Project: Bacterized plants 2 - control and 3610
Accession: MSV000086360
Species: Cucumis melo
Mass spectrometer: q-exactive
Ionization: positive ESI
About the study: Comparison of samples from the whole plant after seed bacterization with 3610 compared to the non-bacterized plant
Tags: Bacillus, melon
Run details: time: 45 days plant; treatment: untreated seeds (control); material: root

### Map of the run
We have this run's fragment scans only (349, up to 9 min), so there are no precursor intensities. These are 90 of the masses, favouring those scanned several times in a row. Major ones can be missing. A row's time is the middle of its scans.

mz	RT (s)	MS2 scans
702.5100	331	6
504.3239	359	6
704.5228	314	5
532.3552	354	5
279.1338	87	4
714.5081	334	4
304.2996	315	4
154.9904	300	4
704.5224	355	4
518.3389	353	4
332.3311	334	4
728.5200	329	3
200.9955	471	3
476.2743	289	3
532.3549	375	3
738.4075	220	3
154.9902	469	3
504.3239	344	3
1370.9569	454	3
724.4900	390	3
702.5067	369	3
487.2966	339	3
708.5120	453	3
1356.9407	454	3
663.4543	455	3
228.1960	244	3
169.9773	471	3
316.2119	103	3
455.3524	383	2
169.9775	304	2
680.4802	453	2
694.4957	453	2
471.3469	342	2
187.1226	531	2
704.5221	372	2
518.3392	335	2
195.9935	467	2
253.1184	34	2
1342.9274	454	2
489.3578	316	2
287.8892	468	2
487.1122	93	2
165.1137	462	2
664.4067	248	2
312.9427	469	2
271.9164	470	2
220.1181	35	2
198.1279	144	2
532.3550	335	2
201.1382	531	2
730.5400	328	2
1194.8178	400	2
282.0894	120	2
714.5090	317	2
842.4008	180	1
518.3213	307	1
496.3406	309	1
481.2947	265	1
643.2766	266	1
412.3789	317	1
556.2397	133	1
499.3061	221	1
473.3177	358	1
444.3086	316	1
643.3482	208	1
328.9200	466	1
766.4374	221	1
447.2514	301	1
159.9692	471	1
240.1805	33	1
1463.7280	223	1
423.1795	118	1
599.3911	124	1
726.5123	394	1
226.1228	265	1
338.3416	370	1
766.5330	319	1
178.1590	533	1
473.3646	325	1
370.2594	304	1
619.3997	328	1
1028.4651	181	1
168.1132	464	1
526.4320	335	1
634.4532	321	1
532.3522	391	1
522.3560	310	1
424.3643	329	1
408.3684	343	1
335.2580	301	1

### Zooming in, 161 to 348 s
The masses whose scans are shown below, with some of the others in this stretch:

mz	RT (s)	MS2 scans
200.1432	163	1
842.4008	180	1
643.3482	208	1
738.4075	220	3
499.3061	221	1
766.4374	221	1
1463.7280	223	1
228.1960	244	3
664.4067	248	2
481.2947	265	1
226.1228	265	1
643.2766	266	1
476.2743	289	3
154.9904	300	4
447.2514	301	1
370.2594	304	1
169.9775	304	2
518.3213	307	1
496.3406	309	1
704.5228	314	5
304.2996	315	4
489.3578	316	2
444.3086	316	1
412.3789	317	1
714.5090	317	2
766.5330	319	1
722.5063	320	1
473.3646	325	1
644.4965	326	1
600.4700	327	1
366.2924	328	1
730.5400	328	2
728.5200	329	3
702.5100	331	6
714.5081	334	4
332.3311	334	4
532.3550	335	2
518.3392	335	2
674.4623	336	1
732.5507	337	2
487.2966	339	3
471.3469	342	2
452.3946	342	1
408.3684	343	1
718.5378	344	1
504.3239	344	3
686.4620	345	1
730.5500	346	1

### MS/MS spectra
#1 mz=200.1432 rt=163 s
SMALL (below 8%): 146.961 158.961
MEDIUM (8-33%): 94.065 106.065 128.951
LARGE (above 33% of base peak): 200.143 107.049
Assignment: By mass alone: 106.065 C7H8N+, 94.065 C6H8N+.

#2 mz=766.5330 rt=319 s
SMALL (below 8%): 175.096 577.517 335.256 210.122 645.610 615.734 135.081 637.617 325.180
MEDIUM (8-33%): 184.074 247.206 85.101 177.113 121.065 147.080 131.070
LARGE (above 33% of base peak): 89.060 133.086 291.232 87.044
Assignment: Tentatively CCCCCCCCCc1ccc(OCCOCCOCCOCCOCCOCCOCCOCCOCCOCCOCCOCCO)cc1 or a related isomer (C39H72O13, [M+NH4]+).
Candidates for C39H72O13 [M+NH4]+, with the chance of each:
  CCCCCCCCCc1ccc(OCCOCCOCCOCCOCCOCCOCCOCCOCCOCCOCCOCCO)cc1: 0.33
  CCCCCCC(C)(C)c1ccc(OCCOCCOCCOCCOCCOCCOCCOCCOCCOCCOCCOCCO)cc1: 0.04
  not listed: 0.63

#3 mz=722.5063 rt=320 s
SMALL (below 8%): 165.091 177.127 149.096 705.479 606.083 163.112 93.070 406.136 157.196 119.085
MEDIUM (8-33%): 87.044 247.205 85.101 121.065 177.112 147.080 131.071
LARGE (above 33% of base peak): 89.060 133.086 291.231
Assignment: Tentatively CCCCCCCCCc1ccc(OCCOCCOCCOCCOCCOCCOCCOCCOCCOCCOCCO)cc1 or a related isomer (C37H68O12, [M+NH4]+). Class: Phenol ethers.
Candidates for C37H68O12 [M+NH4]+, with the chance of each:
  CCCCCCCCCc1ccc(OCCOCCOCCOCCOCCOCCOCCOCCOCCOCCOCCO)cc1: 0.37
  CCCCCCC(C)(C)c1ccc(OCCOCCOCCOCCOCCOCCOCCOCCOCCOCCOCCO)cc1: 0.11
  CCC(C)CCC(CC)c1ccc(OCCOCCOCCOCCOCCOCCOCCOCCOCCOCCOCCO)cc1: 0.06
  not listed: 0.46

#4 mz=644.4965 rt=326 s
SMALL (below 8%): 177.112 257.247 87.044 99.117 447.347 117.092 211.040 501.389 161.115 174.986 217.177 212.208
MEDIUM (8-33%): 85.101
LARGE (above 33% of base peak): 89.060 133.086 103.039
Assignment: Assigned ions: 133.086 C6H13O3+, 103.039 C4H7O3+, 89.060 C4H9O2+. Tentatively CCCCCCCCCCCCOCCOCCOCCOCCOCCOCCOCCOCCOCCOCCO or a related isomer (C32H66O11, [M+NH4]+). Class: Organooxygen compounds.

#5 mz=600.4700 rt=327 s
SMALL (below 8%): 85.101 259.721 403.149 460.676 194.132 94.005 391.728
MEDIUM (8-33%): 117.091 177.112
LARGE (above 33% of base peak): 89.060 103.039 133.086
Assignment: Likely Polidocanol, CCCCCCCCCCCCOCCOCCOCCOCCOCCOCCOCCOCCOCCO or a close isomer (C30H62O10, [M+NH4]+).

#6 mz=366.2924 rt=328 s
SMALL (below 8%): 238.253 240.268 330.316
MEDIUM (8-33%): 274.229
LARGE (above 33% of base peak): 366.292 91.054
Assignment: C23H41ClN+; most likely C23H41ClN as [M]+. No structure assigned. Class: Benzene and substituted derivatives.
Candidates for C23H41ClN [M]+, with the chance of each:
  CCCCCCCCCCCCCC(Cl)[N+](C)(C)Cc1ccccc1 (in silico): 0.11
  CCCCCCCCCCCCC(Cl)C[N+](C)(C)Cc1ccccc1 (in silico): 0.04
  not listed: 0.85

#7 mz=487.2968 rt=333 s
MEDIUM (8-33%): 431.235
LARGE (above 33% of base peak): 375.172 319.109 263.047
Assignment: Losses from the precursor: C4H8 to 431.235. [M+H]+ of C29H43O4P; best candidate, uncertain: CC(C)(C)c1cc2c(c(C(C)(C)C)c1)OP(=O)(O)Oc1c(cc(C(C)(C)C)cc1C(C)(C)C)C2. Class: Organic phosphoric acids and derivatives.
Candidates for C29H43O4P [M+H]+, with the chance of each:
  CC(C)(C)c1cc2c(c(C(C)(C)C)c1)OP(=O)(O)Oc1c(cc(C(C)(C)C)cc1C(C)(C)C)C2: 0.54
  CC(C)(C)c1ccc2c(C(C)(C)C)c1Cc1c(C(C)(C)C)ccc(c1C(C)(C)C)OP(=O)(O)O2: 0.04
  COP1(=O)Oc2c(cc(C(C)(C)C)cc2C(C)(C)C)-c2cc(C(C)(C)C)cc(C(C)(C)C)c2O1: 0.04
  CC(C)(C)c1cc2c(c(C(C)(C)C)c1)Cc1c(cc(C(C)(C)C)cc1C(C)(C)C)OP(=O)(O)O2: 0.04
  not listed: 0.34

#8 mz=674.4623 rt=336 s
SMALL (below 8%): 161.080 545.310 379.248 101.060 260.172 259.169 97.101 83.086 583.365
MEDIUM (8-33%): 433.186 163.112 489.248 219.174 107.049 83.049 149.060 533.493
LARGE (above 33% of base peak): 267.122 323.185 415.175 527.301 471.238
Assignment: Fragments: 433.186 C23H29O8+, 323.185 C18H27O5+, 267.122 C14H19O5+. [M+NH4]+ of C39H60O8, probably CC(C)(C)c1cc(CCC(=O)OCC(CO)(CO)COC(=O)CCc2cc(C(C)(C)C)c(O)c(C(C)(C)C)c2)cc(C(C)(C)C)c1O. Class: Benzene and substituted derivatives.
Candidates for C39H60O8 [M+NH4]+, with the chance of each:
  CC(C)(C)c1cc(CCC(=O)OCC(CO)(CO)COC(=O)CCc2cc(C(C)(C)C)c(O)c(C(C)(C)C)c2)cc(C(C)(C)C)c1O: 0.77
  not listed: 0.23

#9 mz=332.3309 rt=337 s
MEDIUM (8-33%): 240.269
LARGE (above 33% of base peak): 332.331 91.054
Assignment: Benzyl-dimethyl-tetradecylammonium, CCCCCCCCCCCCCC[N+](C)(C)Cc1ccccc1 or a close isomer (C23H42N, [M]+). Class: Benzene and substituted derivatives.

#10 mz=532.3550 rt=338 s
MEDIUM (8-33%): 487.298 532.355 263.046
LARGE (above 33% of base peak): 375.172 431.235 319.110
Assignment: Losses from the precursor: C2H7N to 487.298. Tentative formulas, best first: C31H51NO4P+, score 0.37.

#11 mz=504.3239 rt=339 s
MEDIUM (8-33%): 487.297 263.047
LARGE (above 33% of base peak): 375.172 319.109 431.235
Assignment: Losses from the precursor: NH3 to 487.297. [M+NH4]+ of C29H43O4P; best candidate, uncertain: CC(C)(C)c1cc2c(c(C(C)(C)C)c1)OP(=O)(O)Oc1c(cc(C(C)(C)C)cc1C(C)(C)C)C2.
Candidates for C29H43O4P [M+NH4]+, with the chance of each:
  CC(C)(C)c1cc2c(c(C(C)(C)C)c1)OP(=O)(O)Oc1c(cc(C(C)(C)C)cc1C(C)(C)C)C2: 0.63
  not listed: 0.37

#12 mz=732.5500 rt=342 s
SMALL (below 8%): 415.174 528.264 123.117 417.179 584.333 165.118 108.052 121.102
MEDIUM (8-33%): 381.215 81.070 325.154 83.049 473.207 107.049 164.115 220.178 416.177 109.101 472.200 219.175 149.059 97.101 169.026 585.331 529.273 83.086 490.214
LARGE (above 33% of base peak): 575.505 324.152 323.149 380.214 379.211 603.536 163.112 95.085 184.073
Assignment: Ion formula probably C40H79NO8P+. This scan alone may not settle the call.

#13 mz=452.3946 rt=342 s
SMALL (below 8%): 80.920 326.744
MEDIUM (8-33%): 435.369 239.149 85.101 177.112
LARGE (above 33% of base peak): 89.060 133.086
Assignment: Losses from the precursor: NH3 to 435.369. Fragment formulas: 435.369 C24H51O6+, 239.149 C10H23O6+. Likely CCCCCCCCCCCCCCOCCOCCOCCOCCOCCO or a close isomer (C24H50O6, [M+NH4]+). Class: Organooxygen compounds.

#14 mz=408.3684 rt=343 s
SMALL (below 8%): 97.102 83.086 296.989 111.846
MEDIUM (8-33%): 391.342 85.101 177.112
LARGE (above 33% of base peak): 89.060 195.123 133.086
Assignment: Losses from the precursor: NH3 to 391.342. Fragments: 391.342 C22H47O5+, 195.123 C8H19O5+, 85.101 C6H13+. Tentatively 2-[2-[2-(2-tetradecoxyethoxy)ethoxy]ethoxy]ethanol, CCCCCCCCCCCCCCOCCOCCOCCOCCO or a related isomer (C22H46O5, [M+NH4]+). Class: Organooxygen compounds.

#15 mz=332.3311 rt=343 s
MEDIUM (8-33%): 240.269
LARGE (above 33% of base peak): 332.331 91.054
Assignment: Benzyl-dimethyl-tetradecylammonium, CCCCCCCCCCCCCC[N+](C)(C)Cc1ccccc1 or a close isomer (C23H42N, [M]+).

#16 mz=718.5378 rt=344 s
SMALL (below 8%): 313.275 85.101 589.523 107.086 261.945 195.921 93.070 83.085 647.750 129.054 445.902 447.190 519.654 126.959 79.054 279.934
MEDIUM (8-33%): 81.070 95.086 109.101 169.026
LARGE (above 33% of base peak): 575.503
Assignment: Tentatively 1-palmitoyl-2-linoleoyl-glycero-3-phosphoethanol, CCCCCC=CCC=CCCCCCCCC(=O)OC(COC(=O)CCCCCCCCCCCCCCC)COP(=O)(O)OCC or a related isomer (C39H73O8P, [M+NH4]+). Class: Glycerophospholipids.

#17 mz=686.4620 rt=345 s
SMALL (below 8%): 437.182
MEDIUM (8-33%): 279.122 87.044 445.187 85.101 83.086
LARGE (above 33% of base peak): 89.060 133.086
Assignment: C40H64NO8+; most likely C40H60O8 as [M+NH4]+. No structure assigned. Class: Benzene and substituted derivatives. This scan alone may not settle the call.
Candidates for C40H60O8 [M+NH4]+, with the chance of each:
  CC(C)(C)c1cc(CCC(=O)OCC2(COC(=O)CCc3cc(C(C)(C)C)c(O)c(C(C)(C)C)c3)COCOC2)cc(C(C)(C)C)c1O (in silico): 0.15
  CC(COC=O)(COC(=O)CCc1cc(C(C)(C)C)c(O)c(C(C)(C)C)c1)COC(=O)CCc1cc(C(C)(C)C)c(O)c(C(C)(C)C)c1: 0.04
  not listed: 0.81

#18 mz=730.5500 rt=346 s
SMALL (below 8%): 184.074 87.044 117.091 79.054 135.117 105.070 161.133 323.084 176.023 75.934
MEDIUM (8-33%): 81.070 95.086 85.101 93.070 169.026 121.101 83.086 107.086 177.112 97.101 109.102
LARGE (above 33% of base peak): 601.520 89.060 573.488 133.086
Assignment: By mass alone: 95.086 C7H11+, 93.070 C7H9+, 89.060 C4H9O2+, 85.101 C6H13+, 81.070 C6H9+. Often a marker: 89.060 (polyethylene glycol unit); isomers are possible. Tentative formulas, best first: C40H76NO10+, score 0.16.

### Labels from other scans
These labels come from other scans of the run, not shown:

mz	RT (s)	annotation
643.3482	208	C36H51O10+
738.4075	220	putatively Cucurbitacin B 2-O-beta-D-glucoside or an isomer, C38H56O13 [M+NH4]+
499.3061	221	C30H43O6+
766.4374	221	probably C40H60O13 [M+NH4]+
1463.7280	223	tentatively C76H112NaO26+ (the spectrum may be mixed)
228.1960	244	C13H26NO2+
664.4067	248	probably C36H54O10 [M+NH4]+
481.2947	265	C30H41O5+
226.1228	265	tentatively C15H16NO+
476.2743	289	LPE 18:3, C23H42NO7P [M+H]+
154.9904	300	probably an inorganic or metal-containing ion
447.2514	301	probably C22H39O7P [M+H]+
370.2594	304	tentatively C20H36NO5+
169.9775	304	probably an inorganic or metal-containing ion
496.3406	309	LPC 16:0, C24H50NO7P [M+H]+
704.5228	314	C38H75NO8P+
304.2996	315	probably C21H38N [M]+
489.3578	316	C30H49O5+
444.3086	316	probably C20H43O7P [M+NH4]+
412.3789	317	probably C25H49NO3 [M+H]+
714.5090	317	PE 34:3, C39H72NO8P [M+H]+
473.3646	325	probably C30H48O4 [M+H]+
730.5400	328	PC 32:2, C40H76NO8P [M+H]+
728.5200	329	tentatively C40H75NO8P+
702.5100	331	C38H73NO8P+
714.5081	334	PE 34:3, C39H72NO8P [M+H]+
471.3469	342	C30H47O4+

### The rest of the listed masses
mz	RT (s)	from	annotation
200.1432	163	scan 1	no label
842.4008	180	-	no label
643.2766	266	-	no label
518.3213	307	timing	probably [M+Na]+ of the molecule that gives 496.3406 (LPC 16:0)
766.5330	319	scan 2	tentatively CCCCCCCCCc1ccc(OCCOCCOCCOCCOCCOCCOCCOCCOCCOCCOCCOCCO)cc1 or an isomer, C39H72O13 [M+NH4]+, usually a lab contaminant
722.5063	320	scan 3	tentatively CCCCCCCCCc1ccc(OCCOCCOCCOCCOCCOCCOCCOCCOCCOCCOCCO)cc1 or an isomer, C37H68O12 [M+NH4]+, usually a lab contaminant
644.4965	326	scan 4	tentatively CCCCCCCCCCCCOCCOCCOCCOCCOCCOCCOCCOCCOCCOCCO or an isomer, C32H66O11 [M+NH4]+, usually a lab contaminant
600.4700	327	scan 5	likely Polidocanol or an isomer, C30H62O10 [M+NH4]+, usually a lab contaminant
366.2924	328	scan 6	probably C23H41ClN [M]+
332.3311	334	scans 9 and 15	Benzyl-dimethyl-tetradecylammonium or an isomer, C23H42N [M]+, usually a lab contaminant
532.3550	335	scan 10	no label
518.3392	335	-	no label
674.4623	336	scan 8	likely CC(C)(C)c1cc(CCC(=O)OCC(CO)(CO)COC(=O)CCc2cc(C(C)(C)C)c(O)c(C(C)(C)C)c2)cc(C(C)(C)C)c1O, C39H60O8 [M+NH4]+, usually a lab contaminant
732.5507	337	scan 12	tentatively C40H79NO8P+
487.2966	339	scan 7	tentatively CC(C)(C)c1cc2c(c(C(C)(C)C)c1)OP(=O)(O)Oc1c(cc(C(C)(C)C)cc1C(C)(C)C)C2, C29H43O4P [M+H]+, usually a lab contaminant
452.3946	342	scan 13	likely CCCCCCCCCCCCCCOCCOCCOCCOCCOCCO or an isomer, C24H50O6 [M+NH4]+, usually a lab contaminant
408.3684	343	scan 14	tentatively 2-[2-[2-(2-tetradecoxyethoxy)ethoxy]ethoxy]ethanol or an isomer, C22H46O5 [M+NH4]+, usually a lab contaminant
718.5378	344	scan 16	tentatively 1-palmitoyl-2-linoleoyl-glycero-3-phosphoethanol or an isomer, C39H73O8P [M+NH4]+
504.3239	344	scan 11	tentatively CC(C)(C)c1cc2c(c(C(C)(C)C)c1)OP(=O)(O)Oc1c(cc(C(C)(C)C)cc1C(C)(C)C)C2, C29H43O4P [M+NH4]+, usually a lab contaminant
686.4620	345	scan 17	probably C40H60O8 [M+NH4]+
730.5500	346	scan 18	no label

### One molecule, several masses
- At 309 s, 2 masses probably come from one molecule, LPC 16:0 (C24H50NO7P): 496.3406 [M+H]+ and 518.3213 [M+Na]+.